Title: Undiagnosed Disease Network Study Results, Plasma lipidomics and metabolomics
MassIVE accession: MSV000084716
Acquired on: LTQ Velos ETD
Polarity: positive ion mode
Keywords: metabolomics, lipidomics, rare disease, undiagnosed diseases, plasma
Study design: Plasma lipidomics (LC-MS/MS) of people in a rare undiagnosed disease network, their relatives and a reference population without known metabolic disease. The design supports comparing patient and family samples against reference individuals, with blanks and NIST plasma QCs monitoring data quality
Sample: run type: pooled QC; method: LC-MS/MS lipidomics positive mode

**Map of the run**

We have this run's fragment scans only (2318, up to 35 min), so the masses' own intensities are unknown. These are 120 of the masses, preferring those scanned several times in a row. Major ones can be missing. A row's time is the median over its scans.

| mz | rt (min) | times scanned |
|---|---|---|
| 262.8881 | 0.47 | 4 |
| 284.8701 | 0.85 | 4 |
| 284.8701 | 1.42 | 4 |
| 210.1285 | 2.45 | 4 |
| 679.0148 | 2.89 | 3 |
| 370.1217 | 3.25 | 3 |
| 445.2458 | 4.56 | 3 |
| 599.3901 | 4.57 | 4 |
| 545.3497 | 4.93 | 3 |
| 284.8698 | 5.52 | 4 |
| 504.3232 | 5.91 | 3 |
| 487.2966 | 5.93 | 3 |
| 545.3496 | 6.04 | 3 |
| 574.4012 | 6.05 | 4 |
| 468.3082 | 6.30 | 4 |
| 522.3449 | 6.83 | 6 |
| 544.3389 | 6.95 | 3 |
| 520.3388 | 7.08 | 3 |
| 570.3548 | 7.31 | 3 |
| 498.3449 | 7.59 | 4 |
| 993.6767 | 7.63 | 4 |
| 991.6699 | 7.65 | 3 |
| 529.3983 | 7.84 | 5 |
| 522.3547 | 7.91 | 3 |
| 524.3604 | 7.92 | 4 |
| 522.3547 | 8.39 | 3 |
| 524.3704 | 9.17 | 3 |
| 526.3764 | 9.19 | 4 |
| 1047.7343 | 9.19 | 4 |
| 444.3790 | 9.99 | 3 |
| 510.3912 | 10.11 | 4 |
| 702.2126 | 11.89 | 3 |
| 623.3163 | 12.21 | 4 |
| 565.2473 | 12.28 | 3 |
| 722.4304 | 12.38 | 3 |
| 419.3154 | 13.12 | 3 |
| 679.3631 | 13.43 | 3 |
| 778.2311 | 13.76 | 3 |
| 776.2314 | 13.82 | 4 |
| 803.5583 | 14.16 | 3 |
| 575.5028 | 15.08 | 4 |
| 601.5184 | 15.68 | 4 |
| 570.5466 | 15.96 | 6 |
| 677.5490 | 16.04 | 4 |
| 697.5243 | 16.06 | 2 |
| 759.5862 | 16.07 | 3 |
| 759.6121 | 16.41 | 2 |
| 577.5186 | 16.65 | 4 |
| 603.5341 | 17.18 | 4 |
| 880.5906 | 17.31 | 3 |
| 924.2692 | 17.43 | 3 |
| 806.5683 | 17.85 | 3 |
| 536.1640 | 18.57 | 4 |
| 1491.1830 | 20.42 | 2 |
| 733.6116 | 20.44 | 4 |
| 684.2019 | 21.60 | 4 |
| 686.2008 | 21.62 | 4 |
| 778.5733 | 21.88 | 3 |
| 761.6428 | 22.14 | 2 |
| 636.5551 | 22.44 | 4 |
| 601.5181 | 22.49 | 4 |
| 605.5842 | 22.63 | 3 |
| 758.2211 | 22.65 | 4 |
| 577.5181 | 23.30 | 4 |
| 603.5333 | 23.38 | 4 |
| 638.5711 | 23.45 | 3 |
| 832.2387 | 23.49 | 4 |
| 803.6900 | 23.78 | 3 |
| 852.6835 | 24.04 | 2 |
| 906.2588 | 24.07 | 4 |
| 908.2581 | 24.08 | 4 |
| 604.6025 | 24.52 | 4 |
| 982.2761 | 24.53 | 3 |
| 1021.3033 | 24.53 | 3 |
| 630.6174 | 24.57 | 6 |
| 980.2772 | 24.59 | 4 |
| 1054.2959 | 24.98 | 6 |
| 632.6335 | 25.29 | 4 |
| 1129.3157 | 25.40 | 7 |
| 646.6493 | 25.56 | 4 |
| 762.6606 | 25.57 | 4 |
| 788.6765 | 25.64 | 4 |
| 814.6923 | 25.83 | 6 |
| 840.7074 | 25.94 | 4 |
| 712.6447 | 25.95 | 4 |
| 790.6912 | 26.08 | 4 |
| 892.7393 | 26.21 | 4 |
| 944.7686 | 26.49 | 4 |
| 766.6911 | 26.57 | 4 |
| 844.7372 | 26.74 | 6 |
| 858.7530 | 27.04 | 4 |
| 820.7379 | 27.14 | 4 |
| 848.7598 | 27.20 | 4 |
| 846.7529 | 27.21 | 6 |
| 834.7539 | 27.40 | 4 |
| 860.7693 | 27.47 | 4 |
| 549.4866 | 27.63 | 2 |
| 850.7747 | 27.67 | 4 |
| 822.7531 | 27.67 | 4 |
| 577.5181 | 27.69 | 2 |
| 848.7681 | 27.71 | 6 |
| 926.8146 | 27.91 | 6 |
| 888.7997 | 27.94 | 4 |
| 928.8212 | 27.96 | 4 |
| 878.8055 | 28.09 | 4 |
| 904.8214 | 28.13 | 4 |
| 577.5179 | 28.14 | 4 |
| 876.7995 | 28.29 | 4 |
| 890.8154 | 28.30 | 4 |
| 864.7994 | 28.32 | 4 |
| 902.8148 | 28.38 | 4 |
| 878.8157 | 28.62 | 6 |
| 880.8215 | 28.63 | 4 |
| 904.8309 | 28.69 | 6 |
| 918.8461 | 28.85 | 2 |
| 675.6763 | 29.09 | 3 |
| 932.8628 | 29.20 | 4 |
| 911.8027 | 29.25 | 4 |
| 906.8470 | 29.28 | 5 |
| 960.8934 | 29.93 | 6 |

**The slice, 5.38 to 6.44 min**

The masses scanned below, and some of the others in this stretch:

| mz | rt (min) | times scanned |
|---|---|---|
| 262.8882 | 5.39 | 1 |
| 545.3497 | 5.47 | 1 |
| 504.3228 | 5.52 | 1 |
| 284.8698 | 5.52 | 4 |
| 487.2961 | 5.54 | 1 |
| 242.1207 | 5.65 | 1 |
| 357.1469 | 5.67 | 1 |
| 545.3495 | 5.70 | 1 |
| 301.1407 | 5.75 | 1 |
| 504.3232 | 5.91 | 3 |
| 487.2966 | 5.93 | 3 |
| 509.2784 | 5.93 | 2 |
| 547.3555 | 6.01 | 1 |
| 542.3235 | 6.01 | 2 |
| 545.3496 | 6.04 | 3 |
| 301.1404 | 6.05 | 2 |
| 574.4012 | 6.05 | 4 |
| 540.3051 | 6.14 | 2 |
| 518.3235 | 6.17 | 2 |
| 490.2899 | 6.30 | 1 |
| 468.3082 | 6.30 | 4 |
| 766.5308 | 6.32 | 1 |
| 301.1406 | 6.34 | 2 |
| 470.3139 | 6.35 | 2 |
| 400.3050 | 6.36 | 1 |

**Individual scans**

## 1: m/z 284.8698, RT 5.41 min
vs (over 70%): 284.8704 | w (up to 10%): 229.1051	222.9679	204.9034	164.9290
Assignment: Reads as inorganic or metal-containing ion. (p = 0.65)

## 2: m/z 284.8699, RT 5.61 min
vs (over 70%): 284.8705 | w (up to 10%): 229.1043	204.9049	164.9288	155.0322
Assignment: Reads as inorganic or metal-containing ion. This scan alone may not settle the call. (p = 0.78)

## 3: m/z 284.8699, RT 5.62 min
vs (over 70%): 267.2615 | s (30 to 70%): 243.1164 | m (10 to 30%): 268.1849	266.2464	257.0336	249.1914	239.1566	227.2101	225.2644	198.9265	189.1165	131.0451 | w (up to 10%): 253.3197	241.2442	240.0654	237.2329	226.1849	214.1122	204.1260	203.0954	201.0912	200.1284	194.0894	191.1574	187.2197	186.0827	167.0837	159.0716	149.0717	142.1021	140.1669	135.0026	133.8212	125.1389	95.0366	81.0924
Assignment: Reads as inorganic or metal-containing ion. This scan alone may not settle the call. (p = 0.78)

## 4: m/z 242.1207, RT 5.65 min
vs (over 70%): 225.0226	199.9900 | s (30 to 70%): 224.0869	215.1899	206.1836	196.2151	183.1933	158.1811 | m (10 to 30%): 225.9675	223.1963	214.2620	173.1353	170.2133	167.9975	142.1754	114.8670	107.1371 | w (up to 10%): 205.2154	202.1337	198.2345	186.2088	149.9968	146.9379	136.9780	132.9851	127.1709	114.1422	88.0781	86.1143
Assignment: Tentative composition C12H20NO2S+. This scan alone may not settle the call. Much of the strong signal is not assigned to this ion.

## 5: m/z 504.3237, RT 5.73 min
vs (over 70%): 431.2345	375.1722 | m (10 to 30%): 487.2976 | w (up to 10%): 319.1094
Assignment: Tentative composition C29H47NO4P+. (p = 0.59).
Peak formulas, by exact mass:
  319.1094 = C17H20O4P+
  375.1722 = C21H28O4P+
  431.2345 = C25H36O4P+
  487.2976 = C29H44O4P+
Structure candidates for C29H43O4P [M+NH4]+, most likely first:
  CC(C)(C)c1cc2c(c(C(C)(C)C)c1)OP(=O)(O)Oc1c(cc(C(C)(C)C)cc1C(C)(C)C)C2: 47%
  other: 53%

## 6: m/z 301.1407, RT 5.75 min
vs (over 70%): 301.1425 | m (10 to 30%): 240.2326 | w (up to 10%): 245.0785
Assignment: Tentative composition C16H22NaO4+. This scan alone may not settle the call.

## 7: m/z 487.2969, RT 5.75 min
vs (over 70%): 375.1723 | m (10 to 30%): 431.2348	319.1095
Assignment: [M+H]+ of C29H43O4P; best candidate, uncertain: CC(C)(C)c1cc2c(c(C(C)(C)C)c1)OP(=O)(O)Oc1c(cc(C(C)(C)C)cc1C(C)(C)C)C2. (p = 0.53). Likely class: Organic phosphoric acids and derivatives.
Peak formulas, by exact mass:
  319.1095 = C17H20O4P+
  375.1723 = C21H28O4P+
  431.2348 = C25H36O4P+
Structure candidates for C29H43O4P [M+H]+, most likely first:
  CC(C)(C)c1cc2c(c(C(C)(C)C)c1)OP(=O)(O)Oc1c(cc(C(C)(C)C)cc1C(C)(C)C)C2: 53%
  CC(C)(C)c1ccc2c(C(C)(C)C)c1Cc1c(C(C)(C)C)ccc(c1C(C)(C)C)OP(=O)(O)O2: 4%
  COP1(=O)Oc2c(cc(C(C)(C)C)cc2C(C)(C)C)-c2cc(C(C)(C)C)cc(C(C)(C)C)c2O1: 4%
  CC(C)(C)c1cc2c(c(C(C)(C)C)c1)Cc1c(cc(C(C)(C)C)cc1C(C)(C)C)OP(=O)(O)O2: 4%
  other: 35%

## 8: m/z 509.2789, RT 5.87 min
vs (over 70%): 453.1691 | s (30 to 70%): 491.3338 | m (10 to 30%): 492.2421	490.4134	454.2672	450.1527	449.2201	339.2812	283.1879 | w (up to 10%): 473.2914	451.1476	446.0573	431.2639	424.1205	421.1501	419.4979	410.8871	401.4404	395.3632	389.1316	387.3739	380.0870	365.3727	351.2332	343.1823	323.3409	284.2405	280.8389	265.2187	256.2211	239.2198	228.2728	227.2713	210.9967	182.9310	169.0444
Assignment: Comes out with scan 7, and together they fit one molecule, C29H43O4P, as [M+H]+ there and [M+Na]+ here. That would make the ion C29H43NaO4P+.

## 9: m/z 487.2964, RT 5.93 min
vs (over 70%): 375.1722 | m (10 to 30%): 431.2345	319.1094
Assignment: [M+H]+ of C29H43O4P; best candidate, uncertain: CC(C)(C)c1cc2c(c(C(C)(C)C)c1)OP(=O)(O)Oc1c(cc(C(C)(C)C)cc1C(C)(C)C)C2. (p = 0.54).
Peak formulas, by exact mass:
  319.1094 = C17H20O4P+
  375.1722 = C21H28O4P+
  431.2345 = C25H36O4P+
Structure candidates for C29H43O4P [M+H]+, most likely first:
  CC(C)(C)c1cc2c(c(C(C)(C)C)c1)OP(=O)(O)Oc1c(cc(C(C)(C)C)cc1C(C)(C)C)C2: 54%
  CC(C)(C)c1ccc2c(C(C)(C)C)c1Cc1c(C(C)(C)C)ccc(c1C(C)(C)C)OP(=O)(O)O2: 4%
  COP1(=O)Oc2c(cc(C(C)(C)C)cc2C(C)(C)C)-c2cc(C(C)(C)C)cc(C(C)(C)C)c2O1: 4%
  CC(C)(C)c1cc2c(c(C(C)(C)C)c1)Cc1c(cc(C(C)(C)C)cc1C(C)(C)C)OP(=O)(O)O2: 4%
  other: 34%

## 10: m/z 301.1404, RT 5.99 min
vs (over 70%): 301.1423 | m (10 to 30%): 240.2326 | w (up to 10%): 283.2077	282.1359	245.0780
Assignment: Tentative composition C16H22NaO4+.

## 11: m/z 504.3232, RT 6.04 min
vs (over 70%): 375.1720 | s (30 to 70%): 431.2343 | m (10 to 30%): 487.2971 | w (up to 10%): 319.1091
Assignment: This mass peaks at the same time as that of scan 7, and the two masses fit one molecule, C29H43O4P, as [M+H]+ there and [M+NH4]+ here. So this ion is probably C29H47NO4P+.
Peak formulas, by exact mass:
  319.1091 = C17H20O4P+
  375.1720 = C21H28O4P+
  431.2343 = C25H36O4P+
  487.2971 = C29H44O4P+
Structure candidates for C29H43O4P [M+NH4]+, most likely first:
  CC(C)(C)c1cc2c(c(C(C)(C)C)c1)OP(=O)(O)Oc1c(cc(C(C)(C)C)cc1C(C)(C)C)C2: 47%
  other: 53%

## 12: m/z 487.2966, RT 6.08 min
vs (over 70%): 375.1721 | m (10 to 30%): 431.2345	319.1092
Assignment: [M+H]+ of C29H43O4P; best candidate, uncertain: CC(C)(C)c1cc2c(c(C(C)(C)C)c1)OP(=O)(O)Oc1c(cc(C(C)(C)C)cc1C(C)(C)C)C2. (p = 0.53).
Peak formulas, by exact mass:
  319.1092 = C17H20O4P+
  375.1721 = C21H28O4P+
  431.2345 = C25H36O4P+
Structure candidates for C29H43O4P [M+H]+, most likely first:
  CC(C)(C)c1cc2c(c(C(C)(C)C)c1)OP(=O)(O)Oc1c(cc(C(C)(C)C)cc1C(C)(C)C)C2: 53%
  CC(C)(C)c1ccc2c(C(C)(C)C)c1Cc1c(C(C)(C)C)ccc(c1C(C)(C)C)OP(=O)(O)O2: 4%
  COP1(=O)Oc2c(cc(C(C)(C)C)cc2C(C)(C)C)-c2cc(C(C)(C)C)cc(C(C)(C)C)c2O1: 4%
  CC(C)(C)c1cc2c(c(C(C)(C)C)c1)Cc1c(cc(C(C)(C)C)cc1C(C)(C)C)OP(=O)(O)O2: 4%
  other: 35%

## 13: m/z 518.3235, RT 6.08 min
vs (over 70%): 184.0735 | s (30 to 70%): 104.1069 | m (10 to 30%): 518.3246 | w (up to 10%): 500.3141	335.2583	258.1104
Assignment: [M+H]+ of LPC 18:3, C26H48NO7P (rule-based lipid annotation).
Peak formulas, by exact mass:
  104.1069 = C5H14NO+
  184.0735 = C5H15NO4P+
  500.3141 = C26H47NO6P+
  518.3246 = precursor

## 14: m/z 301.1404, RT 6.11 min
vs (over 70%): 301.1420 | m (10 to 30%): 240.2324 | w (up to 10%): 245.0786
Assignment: The ion is C16H22NaO4+. Another ion of the same compound would help confirm this.

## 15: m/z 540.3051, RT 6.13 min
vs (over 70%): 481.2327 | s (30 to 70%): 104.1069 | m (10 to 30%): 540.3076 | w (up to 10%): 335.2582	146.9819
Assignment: Elutes with scan 13, and together they fit one molecule, C26H48NO7P, as [M+H]+ there and [M+Na]+ here. So this ion is probably C26H48NNaO7P+.
Peak formulas, by exact mass:
  104.1069 = C5H14NO+
  146.9819 = C2H5NaO4P+
  481.2327 = C23H39NaO7P+
  540.3076 = precursor

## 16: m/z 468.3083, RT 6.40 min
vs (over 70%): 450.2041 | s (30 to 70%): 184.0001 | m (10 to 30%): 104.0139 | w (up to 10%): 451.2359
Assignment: The ion is C22H47NO7P+. This scan alone may not settle the call. Much of the strong signal is not assigned to this ion.

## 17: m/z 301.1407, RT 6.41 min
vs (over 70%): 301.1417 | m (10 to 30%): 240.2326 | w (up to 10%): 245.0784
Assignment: The ion is C16H22NaO4+. Another ion of the same compound would help confirm this.

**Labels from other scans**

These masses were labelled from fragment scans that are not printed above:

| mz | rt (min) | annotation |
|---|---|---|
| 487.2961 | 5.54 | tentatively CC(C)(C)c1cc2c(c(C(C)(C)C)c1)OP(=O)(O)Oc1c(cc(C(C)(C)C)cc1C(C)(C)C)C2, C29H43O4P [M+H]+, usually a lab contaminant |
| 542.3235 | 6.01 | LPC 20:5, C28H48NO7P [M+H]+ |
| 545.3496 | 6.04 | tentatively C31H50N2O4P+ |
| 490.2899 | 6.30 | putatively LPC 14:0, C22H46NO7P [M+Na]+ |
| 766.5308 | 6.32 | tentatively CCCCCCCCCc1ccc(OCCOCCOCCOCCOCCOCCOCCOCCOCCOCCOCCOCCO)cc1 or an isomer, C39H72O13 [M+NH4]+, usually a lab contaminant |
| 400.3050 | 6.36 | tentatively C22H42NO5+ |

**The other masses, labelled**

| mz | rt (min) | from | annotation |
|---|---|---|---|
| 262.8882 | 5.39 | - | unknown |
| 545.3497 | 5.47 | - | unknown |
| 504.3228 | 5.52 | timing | probably [M+NH4]+ of the molecule that gives 487.2961 (C29H43O4P), usually a lab contaminant |
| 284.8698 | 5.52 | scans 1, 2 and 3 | probably an inorganic or metal-containing ion |
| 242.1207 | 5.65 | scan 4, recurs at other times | tentatively C12H20NO2S+ (the spectrum may be mixed) (perhaps background, or a peak's tail) |
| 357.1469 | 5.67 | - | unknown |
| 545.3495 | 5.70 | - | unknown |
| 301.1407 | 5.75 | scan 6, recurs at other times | tentatively C16H22NaO4+ (perhaps background, or a peak's tail) |
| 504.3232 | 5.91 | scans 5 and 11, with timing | probably [M+NH4]+ of the molecule that gives 487.2966 (C29H43O4P), usually a lab contaminant |
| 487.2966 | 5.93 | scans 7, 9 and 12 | tentatively CC(C)(C)c1cc2c(c(C(C)(C)C)c1)OP(=O)(O)Oc1c(cc(C(C)(C)C)cc1C(C)(C)C)C2, C29H43O4P [M+H]+, usually a lab contaminant |
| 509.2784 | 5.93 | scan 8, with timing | probably [M+Na]+ of the molecule that gives 487.2966 (C29H43O4P), usually a lab contaminant |
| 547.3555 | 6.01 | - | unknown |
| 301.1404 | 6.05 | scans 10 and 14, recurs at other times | tentatively C16H22NaO4+ (perhaps background, or a peak's tail) |
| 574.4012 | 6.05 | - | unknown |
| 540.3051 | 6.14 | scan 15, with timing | probably [M+Na]+ of the molecule that gives 518.3235 (LPC 18:3) |
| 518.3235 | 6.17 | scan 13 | LPC 18:3, C26H48NO7P [M+H]+ |
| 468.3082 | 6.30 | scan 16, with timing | probably [M+H]+ of the molecule that gives 490.2899 (putatively LPC 14:0) |
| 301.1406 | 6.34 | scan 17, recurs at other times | probably C16H22NaO4+ (perhaps background, or a peak's tail) |
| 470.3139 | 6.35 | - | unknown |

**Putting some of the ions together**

- At 5.54 min, 2 masses probably come from one molecule, tentatively CC(C)(C)c1cc2c(c(C(C)(C)C)c1)OP(=O)(O)Oc1c(cc(C(C)(C)C)cc1C(C)(C)C)C2 (C29H43O4P), usually a lab contaminant: 487.2961 [M+H]+ and 504.3228 [M+NH4]+.
- At 5.93 min, 3 masses probably come from one molecule, tentatively CC(C)(C)c1cc2c(c(C(C)(C)C)c1)OP(=O)(O)Oc1c(cc(C(C)(C)C)cc1C(C)(C)C)C2 (C29H43O4P), usually a lab contaminant: 487.2966 [M+H]+, 509.2784 [M+Na]+ and 504.3232 [M+NH4]+.
- At 6.17 min, 2 masses probably come from one molecule, LPC 18:3 (C26H48NO7P): 518.3235 [M+H]+ and 540.3051 [M+Na]+.
- At 6.30 min, 2 masses probably come from one molecule, putatively LPC 14:0 (C22H46NO7P): 490.2899 [M+Na]+ and 468.3082 [M+H]+.